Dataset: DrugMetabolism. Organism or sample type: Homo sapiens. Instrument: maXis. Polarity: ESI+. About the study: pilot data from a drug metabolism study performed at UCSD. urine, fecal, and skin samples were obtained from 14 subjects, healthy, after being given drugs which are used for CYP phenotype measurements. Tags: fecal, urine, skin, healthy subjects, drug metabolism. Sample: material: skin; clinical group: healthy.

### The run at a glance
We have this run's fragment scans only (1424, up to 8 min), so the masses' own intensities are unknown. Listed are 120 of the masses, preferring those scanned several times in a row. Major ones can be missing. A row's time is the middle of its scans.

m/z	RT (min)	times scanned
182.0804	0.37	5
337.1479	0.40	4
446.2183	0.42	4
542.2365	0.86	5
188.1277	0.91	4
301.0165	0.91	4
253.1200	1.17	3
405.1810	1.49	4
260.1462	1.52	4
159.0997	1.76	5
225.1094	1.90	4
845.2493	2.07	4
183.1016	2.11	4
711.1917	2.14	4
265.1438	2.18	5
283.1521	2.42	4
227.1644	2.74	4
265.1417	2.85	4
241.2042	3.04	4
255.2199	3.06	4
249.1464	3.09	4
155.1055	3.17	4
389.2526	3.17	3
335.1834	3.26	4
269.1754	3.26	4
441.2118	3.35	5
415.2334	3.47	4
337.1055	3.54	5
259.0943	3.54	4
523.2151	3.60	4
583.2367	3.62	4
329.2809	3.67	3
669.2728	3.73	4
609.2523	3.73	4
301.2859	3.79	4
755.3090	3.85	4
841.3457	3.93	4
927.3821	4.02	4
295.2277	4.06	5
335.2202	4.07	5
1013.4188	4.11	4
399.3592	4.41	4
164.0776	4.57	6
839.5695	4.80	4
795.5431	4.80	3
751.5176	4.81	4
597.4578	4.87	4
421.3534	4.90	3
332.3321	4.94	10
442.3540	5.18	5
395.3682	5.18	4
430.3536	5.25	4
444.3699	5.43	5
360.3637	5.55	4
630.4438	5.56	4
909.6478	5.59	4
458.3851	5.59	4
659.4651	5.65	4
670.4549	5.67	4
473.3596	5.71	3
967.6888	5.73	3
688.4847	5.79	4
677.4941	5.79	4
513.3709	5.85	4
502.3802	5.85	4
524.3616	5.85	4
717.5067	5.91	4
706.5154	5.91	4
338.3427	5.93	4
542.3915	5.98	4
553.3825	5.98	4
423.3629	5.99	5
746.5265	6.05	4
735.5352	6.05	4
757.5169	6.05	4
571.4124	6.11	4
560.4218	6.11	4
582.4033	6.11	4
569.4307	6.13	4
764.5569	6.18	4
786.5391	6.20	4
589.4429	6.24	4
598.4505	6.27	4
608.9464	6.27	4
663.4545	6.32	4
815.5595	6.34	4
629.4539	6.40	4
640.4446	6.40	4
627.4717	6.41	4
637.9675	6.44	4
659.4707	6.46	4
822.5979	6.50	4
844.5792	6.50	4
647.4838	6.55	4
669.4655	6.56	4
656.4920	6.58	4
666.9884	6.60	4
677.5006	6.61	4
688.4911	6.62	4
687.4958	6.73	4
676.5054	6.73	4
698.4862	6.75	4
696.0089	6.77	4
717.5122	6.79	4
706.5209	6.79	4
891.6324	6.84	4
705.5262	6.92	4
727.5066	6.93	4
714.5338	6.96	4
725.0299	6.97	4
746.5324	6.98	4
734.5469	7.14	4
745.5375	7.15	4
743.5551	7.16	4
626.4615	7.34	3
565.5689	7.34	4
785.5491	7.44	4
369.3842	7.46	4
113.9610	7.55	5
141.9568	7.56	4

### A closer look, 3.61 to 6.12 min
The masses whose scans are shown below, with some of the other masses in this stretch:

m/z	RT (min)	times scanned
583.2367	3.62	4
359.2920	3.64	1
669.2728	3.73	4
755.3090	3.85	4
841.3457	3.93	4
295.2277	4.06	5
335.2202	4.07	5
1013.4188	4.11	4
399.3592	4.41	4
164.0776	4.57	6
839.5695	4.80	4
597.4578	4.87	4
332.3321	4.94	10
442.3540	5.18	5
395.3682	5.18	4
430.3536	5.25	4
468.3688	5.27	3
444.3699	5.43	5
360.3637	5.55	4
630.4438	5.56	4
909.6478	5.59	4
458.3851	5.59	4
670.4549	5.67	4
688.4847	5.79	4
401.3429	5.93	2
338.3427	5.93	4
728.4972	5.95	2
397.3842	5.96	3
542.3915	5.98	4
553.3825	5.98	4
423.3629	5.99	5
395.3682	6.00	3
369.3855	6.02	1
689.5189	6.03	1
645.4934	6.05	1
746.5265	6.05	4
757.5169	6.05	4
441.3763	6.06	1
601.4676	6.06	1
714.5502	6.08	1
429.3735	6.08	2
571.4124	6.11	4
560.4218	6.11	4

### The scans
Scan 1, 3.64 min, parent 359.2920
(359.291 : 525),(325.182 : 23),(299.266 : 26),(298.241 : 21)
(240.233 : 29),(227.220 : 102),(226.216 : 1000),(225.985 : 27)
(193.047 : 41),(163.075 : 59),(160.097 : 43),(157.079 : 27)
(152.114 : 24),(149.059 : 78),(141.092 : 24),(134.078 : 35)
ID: Tentative composition C19H39N2O4+. (p = 0.73).
Candidates for C19H38N2O4 [M+H]+, with the chance of each: CCCCCCCCCCCC(=O)NCCN(CCO)C(C)C(=O)O, p=14%; CCCCCCCCCCCC(=O)NCCN(CCO)CCC(=O)O, p=11%; none of these, p=75%
Annotated peaks: m/z 359.291 C19H39N2O4+ precursor; m/z 226.216 C14H28NO+; m/z 163.075 C10H11O2+; m/z 160.097 C7H14NO3+; m/z 149.059 C9H9O2+

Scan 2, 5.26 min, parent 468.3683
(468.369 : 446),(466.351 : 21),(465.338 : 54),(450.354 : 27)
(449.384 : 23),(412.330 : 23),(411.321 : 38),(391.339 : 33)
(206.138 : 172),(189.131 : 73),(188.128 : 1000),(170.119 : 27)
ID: No formula scored well. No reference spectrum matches.

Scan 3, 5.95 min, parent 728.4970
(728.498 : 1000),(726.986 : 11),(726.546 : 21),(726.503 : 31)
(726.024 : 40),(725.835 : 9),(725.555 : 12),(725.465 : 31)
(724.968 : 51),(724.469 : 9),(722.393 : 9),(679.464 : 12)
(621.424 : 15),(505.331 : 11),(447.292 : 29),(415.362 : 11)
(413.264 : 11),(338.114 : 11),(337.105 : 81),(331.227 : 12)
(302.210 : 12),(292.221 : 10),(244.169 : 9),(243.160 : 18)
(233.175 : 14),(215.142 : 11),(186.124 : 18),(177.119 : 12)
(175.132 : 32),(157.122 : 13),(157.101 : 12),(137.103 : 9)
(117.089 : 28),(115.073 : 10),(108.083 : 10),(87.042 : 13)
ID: Low-mass fragments fit 157.101 C12H13+, 87.042 C4H7O2+. No formula scored well. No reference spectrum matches.

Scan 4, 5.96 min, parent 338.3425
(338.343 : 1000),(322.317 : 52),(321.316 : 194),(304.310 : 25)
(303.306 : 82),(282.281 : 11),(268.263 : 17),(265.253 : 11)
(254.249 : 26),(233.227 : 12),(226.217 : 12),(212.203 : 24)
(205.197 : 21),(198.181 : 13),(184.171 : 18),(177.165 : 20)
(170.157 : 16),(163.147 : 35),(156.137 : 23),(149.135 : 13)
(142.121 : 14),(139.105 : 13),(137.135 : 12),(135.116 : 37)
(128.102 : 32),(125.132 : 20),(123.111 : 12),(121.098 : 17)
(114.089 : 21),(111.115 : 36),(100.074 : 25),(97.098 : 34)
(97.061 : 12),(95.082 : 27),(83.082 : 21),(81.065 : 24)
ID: Probably FA 22:1 amide, C22H43NO, as [M+H]+. (p = 0.87).
Annotated peaks: m/z 338.343 C22H44NO+ precursor; m/z 321.316 C22H41O+ (NH3 lost); m/z 303.306 C22H39+ (H2O + NH3 lost); m/z 268.263 C17H34NO+ (C5H10 lost); m/z 265.253 C18H33O+ (C4H11N lost); m/z 226.217 C14H28NO+; m/z 163.147 C12H19+; m/z 156.137 C9H18NO+; m/z 142.121 C8H16NO+; m/z 135.116 C10H15+; m/z 125.132 C9H17+; m/z 111.115 C8H15+; m/z 100.074 C5H10NO+

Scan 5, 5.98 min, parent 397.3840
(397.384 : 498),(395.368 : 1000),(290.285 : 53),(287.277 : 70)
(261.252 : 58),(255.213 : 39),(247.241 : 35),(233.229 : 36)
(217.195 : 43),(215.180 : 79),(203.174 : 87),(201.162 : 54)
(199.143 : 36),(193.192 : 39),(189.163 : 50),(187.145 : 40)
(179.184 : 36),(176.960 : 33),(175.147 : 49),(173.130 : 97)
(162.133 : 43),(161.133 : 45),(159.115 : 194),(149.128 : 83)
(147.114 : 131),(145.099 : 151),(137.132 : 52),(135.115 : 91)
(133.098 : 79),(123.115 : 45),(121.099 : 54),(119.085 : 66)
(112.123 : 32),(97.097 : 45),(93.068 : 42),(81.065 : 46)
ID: Tentative composition C29H49+. This scan alone may not settle the call.

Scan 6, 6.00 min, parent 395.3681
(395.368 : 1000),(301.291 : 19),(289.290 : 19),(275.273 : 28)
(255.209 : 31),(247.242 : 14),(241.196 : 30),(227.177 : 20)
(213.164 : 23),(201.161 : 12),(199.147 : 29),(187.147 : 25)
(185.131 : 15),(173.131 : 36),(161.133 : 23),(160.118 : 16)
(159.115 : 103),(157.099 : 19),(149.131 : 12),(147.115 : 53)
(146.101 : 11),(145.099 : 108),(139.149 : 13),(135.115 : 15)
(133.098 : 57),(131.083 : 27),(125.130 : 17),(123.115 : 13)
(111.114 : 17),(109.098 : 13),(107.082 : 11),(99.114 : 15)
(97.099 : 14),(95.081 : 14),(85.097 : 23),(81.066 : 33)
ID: Tentative composition C29H47+. (p = 0.88). Likely class: Steroids and steroid derivatives.
Candidates, with the chance of each: Ikshusterol, CCC(CCC(C)C1CCC2C3C(O)C=C4CC(O)CCC4(C)C3CCC12C)C(C)C as [M+H-2H2O]+, p=19%; Stigmast-4-ene-3,6-diol, CCC(CCC(C)C1CCC2C3CC(O)C4=CC(O)CCC4(C)C3CCC12C)C(C)C as [M+H-2H2O]+, p=4%; CCC(CCC(C)C1CCC2C3C=CC4=CC=CCC4(C)C3CCC12C)C(C)C as [M+H]+, p=4%; none of these, p=73%
Annotated peaks: m/z 395.368 C29H47+ precursor; m/z 289.290 C21H37+; m/z 275.273 C20H35+; m/z 255.209 C19H27+; m/z 247.242 C18H31+; m/z 241.196 C18H25+; m/z 227.177 C17H23+; m/z 213.164 C16H21+; m/z 201.161 C15H21+; m/z 199.147 C15H19+; m/z 187.147 C14H19+; m/z 185.131 C14H17+; m/z 173.131 C13H17+; m/z 161.133 C12H17+; m/z 159.115 C12H15+; m/z 157.099 C12H13+; m/z 149.131 C11H17+; m/z 147.115 C11H15+; m/z 145.099 C11H13+; m/z 139.149 C10H19+; m/z 135.115 C10H15+; m/z 125.130 C9H17+; m/z 123.115 C9H15+

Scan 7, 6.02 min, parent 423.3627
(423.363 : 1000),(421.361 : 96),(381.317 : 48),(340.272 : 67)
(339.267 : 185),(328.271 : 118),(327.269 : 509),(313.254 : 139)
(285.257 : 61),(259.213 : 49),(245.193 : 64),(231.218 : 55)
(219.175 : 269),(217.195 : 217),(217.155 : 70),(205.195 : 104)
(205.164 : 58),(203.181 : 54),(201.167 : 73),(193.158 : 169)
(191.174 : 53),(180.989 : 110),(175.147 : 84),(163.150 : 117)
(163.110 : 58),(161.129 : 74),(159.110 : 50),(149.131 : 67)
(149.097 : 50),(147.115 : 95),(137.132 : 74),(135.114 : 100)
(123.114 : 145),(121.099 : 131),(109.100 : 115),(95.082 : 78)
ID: Likely formula C30H46O ([M+H]+, ion C30H47O+). (p = 0.81).
Annotated peaks: m/z 381.317 C27H41O+ (C3H6 lost); m/z 339.267 C24H35O+ (C6H12 lost); m/z 327.269 C23H35O+ (C7H12 lost); m/z 313.254 C22H33O+; m/z 285.257 C21H33+; m/z 219.175 C15H23O+; m/z 217.195 C16H25+; m/z 217.155 C15H21O+; m/z 205.195 C15H25+; m/z 193.158 C13H21O+; m/z 175.147 C13H19+; m/z 163.110 C11H15O+; m/z 149.131 C11H17+; m/z 149.097 C10H13O+; m/z 147.115 C11H15+; m/z 137.132 C10H17+; m/z 121.099 C9H13+; m/z 109.100 C8H13+

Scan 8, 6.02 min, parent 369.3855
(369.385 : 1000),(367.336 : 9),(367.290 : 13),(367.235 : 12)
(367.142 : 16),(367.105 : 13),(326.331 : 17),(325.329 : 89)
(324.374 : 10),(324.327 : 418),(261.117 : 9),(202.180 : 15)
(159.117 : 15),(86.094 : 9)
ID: [M+H]+ of C23H48N2O; probably Stearamidopropyl dimethylamine, CCCCCCCCCCCCCCCCCC(=O)NCCCN(C)C or a near isomer. (p = 0.76). Likely class: Fatty Acyls. This scan alone may not settle the call.
Annotated peaks: m/z 369.385 C23H49N2O+ precursor; m/z 324.327 C21H42NO+ (C2H7N lost)

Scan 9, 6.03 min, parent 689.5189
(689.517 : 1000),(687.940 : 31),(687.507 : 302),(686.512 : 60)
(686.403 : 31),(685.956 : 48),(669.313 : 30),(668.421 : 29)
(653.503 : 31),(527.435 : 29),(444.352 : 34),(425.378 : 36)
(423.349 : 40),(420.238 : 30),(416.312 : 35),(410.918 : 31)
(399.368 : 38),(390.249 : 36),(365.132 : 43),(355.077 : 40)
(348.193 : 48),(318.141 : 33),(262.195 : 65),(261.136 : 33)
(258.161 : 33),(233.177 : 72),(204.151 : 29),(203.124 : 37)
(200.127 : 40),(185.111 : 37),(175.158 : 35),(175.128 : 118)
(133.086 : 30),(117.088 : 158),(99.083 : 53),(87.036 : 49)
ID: Tentative composition C36H74NaO10+. This ion alone may not settle the call.

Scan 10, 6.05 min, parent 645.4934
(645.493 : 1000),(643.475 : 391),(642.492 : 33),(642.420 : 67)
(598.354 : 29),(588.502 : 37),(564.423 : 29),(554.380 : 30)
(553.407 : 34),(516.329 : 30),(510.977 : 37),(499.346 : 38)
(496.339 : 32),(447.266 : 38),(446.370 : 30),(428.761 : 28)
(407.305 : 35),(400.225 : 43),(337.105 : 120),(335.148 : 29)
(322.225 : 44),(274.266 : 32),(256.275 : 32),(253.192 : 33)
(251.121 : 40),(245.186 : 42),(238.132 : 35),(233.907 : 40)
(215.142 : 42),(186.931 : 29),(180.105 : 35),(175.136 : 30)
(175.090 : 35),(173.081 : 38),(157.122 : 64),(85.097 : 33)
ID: Tentative composition C34H70NaO9+. This ion alone may not settle the call.

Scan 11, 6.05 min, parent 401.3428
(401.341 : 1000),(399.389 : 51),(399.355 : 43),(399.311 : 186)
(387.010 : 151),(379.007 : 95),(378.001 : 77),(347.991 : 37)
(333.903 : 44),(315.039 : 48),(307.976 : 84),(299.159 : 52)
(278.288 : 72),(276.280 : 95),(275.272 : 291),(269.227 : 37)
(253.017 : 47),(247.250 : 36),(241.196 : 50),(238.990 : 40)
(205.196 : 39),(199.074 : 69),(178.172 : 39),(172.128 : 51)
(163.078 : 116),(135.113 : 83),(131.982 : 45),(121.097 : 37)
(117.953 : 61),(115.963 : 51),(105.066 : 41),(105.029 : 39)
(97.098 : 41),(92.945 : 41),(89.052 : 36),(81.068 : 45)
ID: Tentative composition C27H45O2+. This scan alone may not settle the call.

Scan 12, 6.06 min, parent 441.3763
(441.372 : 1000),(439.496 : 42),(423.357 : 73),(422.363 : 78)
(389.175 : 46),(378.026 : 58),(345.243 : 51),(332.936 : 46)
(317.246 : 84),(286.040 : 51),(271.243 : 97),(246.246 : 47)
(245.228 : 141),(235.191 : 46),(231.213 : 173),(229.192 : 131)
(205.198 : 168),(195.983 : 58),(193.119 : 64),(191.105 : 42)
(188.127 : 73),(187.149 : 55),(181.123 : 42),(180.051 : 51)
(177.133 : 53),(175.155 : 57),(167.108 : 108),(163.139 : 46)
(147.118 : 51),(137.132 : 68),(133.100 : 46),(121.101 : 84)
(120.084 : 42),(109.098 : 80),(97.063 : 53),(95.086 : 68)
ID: Composition C30H49O2+; not identified further. This scan alone may not settle the call.

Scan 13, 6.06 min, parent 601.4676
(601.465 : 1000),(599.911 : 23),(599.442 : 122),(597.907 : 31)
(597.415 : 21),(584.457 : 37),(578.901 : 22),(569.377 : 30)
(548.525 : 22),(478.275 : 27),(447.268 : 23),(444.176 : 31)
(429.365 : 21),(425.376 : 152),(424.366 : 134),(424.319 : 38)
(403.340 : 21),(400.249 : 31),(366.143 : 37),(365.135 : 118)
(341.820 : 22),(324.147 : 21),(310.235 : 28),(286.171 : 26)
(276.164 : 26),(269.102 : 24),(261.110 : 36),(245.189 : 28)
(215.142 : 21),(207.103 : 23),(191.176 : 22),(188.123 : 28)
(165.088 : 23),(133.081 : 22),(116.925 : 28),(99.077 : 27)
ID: Composition C32H66NaO8+; not identified further. This ion alone may not settle the call.

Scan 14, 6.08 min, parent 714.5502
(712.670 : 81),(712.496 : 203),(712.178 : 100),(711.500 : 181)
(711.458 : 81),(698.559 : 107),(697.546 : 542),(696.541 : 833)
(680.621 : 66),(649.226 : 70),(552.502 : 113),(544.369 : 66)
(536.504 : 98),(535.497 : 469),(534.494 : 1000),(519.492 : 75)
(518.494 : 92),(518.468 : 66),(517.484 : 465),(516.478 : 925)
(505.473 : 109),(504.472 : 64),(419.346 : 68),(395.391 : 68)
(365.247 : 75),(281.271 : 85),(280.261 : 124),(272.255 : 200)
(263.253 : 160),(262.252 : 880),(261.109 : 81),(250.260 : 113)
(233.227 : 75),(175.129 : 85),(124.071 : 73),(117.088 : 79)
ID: Tentatively the lipid HexCer 34:2;O3 (C40H75NO9, [M+H]+). (p = 0.58).
Annotated peaks: m/z 696.541 C40H74NO8+ (H2O lost); m/z 536.504 C34H66NO3+; m/z 519.492 C38H63+; m/z 518.494 C34H64NO2+; m/z 518.468 C37H60N+; m/z 517.484 C31H65O5+; m/z 516.478 C34H62NO2+; m/z 505.473 C37H61+; m/z 504.472 C33H62NO2+; m/z 419.346 C27H47O3+; m/z 365.247 C25H33O2+; m/z 280.261 C18H34NO+; m/z 272.255 C16H34NO2+; m/z 262.252 C18H32N+; m/z 261.109 C15H17O4+; m/z 233.227 C17H29+

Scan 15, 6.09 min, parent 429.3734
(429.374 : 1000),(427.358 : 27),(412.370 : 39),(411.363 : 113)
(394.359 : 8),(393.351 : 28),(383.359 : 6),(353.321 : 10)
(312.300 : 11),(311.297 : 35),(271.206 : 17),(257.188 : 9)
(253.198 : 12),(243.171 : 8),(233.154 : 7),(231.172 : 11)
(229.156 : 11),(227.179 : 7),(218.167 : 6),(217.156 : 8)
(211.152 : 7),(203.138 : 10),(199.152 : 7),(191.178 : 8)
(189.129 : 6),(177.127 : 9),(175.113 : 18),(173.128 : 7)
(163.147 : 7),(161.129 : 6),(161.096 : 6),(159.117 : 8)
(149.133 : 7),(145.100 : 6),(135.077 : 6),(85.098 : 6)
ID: Likely formula C29H48O2 ([M+H]+, ion C29H49O2+). (p = 0.82).
Candidates for C29H48O2 [M+H]+, with the chance of each: Stigmastane-3,6-dione, CCC(CCC(C)C1CCC2C3CC(=O)C4CC(=O)CCC4(C)C3CCC12C)C(C)C, p=35%; CCC(CCC(C)C1CCC2C3C(=O)C=C4CC(O)CCC4(C)C3CCC12C)C(C)C, p=23%; CCC(CCC(C)C1CCC2C3C(=O)C(=O)C4CCCCC4(C)C3CCC12C)C(C)C, p=4%; CCC(CCC(C)C1CCC2C3C(=O)C=C4CCC(O)CC4(C)C3CCC12C)C(C)C, p=4%; none of these, p=34%
Annotated peaks: m/z 429.374 C29H49O2+ precursor; m/z 411.363 C29H47O+ (H2O lost); m/z 393.351 C29H45+ (2 H2O lost); m/z 353.321 C26H41+ (C3H8O2 lost); m/z 271.206 C19H27O+; m/z 257.188 C18H25O+; m/z 243.171 C17H23O+; m/z 233.154 C15H21O2+; m/z 231.172 C16H23O+; m/z 229.156 C16H21O+; m/z 227.179 C17H23+; m/z 217.156 C15H21O+; m/z 191.178 C14H23+; m/z 177.127 C12H17O+; m/z 175.113 C12H15O+; m/z 163.147 C12H19+; m/z 161.096 C11H13O+; m/z 159.117 C12H15+; m/z 149.133 C11H17+; m/z 145.100 C11H13+

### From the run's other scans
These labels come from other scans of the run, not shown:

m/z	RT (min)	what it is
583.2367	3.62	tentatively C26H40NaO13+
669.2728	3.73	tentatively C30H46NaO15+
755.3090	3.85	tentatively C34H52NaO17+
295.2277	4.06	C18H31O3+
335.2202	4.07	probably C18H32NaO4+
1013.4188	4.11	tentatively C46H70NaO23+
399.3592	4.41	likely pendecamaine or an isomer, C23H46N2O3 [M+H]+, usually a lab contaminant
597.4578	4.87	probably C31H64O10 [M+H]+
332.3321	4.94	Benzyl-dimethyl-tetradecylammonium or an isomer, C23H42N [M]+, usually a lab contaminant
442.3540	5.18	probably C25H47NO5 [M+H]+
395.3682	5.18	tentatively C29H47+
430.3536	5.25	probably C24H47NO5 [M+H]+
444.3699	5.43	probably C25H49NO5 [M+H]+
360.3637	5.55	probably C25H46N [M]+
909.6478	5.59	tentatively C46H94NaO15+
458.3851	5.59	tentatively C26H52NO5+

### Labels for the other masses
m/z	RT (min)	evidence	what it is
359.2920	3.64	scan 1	tentatively C19H39N2O4+
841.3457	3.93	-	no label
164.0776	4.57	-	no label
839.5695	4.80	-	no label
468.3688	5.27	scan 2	no label
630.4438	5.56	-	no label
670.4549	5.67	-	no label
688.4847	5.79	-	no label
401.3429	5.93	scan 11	tentatively C27H45O2+
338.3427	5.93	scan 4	likely FA 22:1 amide, C22H43NO [M+H]+, usually a lab contaminant
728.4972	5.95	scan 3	no label
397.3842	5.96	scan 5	tentatively C29H49+
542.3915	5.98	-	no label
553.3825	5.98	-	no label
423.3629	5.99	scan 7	probably C30H46O [M+H]+
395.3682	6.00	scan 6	tentatively C29H47+
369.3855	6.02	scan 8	likely Stearamidopropyl dimethylamine or an isomer, C23H48N2O [M+H]+, usually a lab contaminant
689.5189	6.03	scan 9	tentatively C36H74NaO10+
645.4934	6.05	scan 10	tentatively C34H70NaO9+
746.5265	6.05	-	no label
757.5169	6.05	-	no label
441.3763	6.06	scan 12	probably C30H49O2+
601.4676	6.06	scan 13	probably C32H66NaO8+
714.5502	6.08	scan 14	tentatively HexCer 34:2;O3, C40H75NO9 [M+H]+
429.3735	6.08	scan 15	probably C29H48O2 [M+H]+
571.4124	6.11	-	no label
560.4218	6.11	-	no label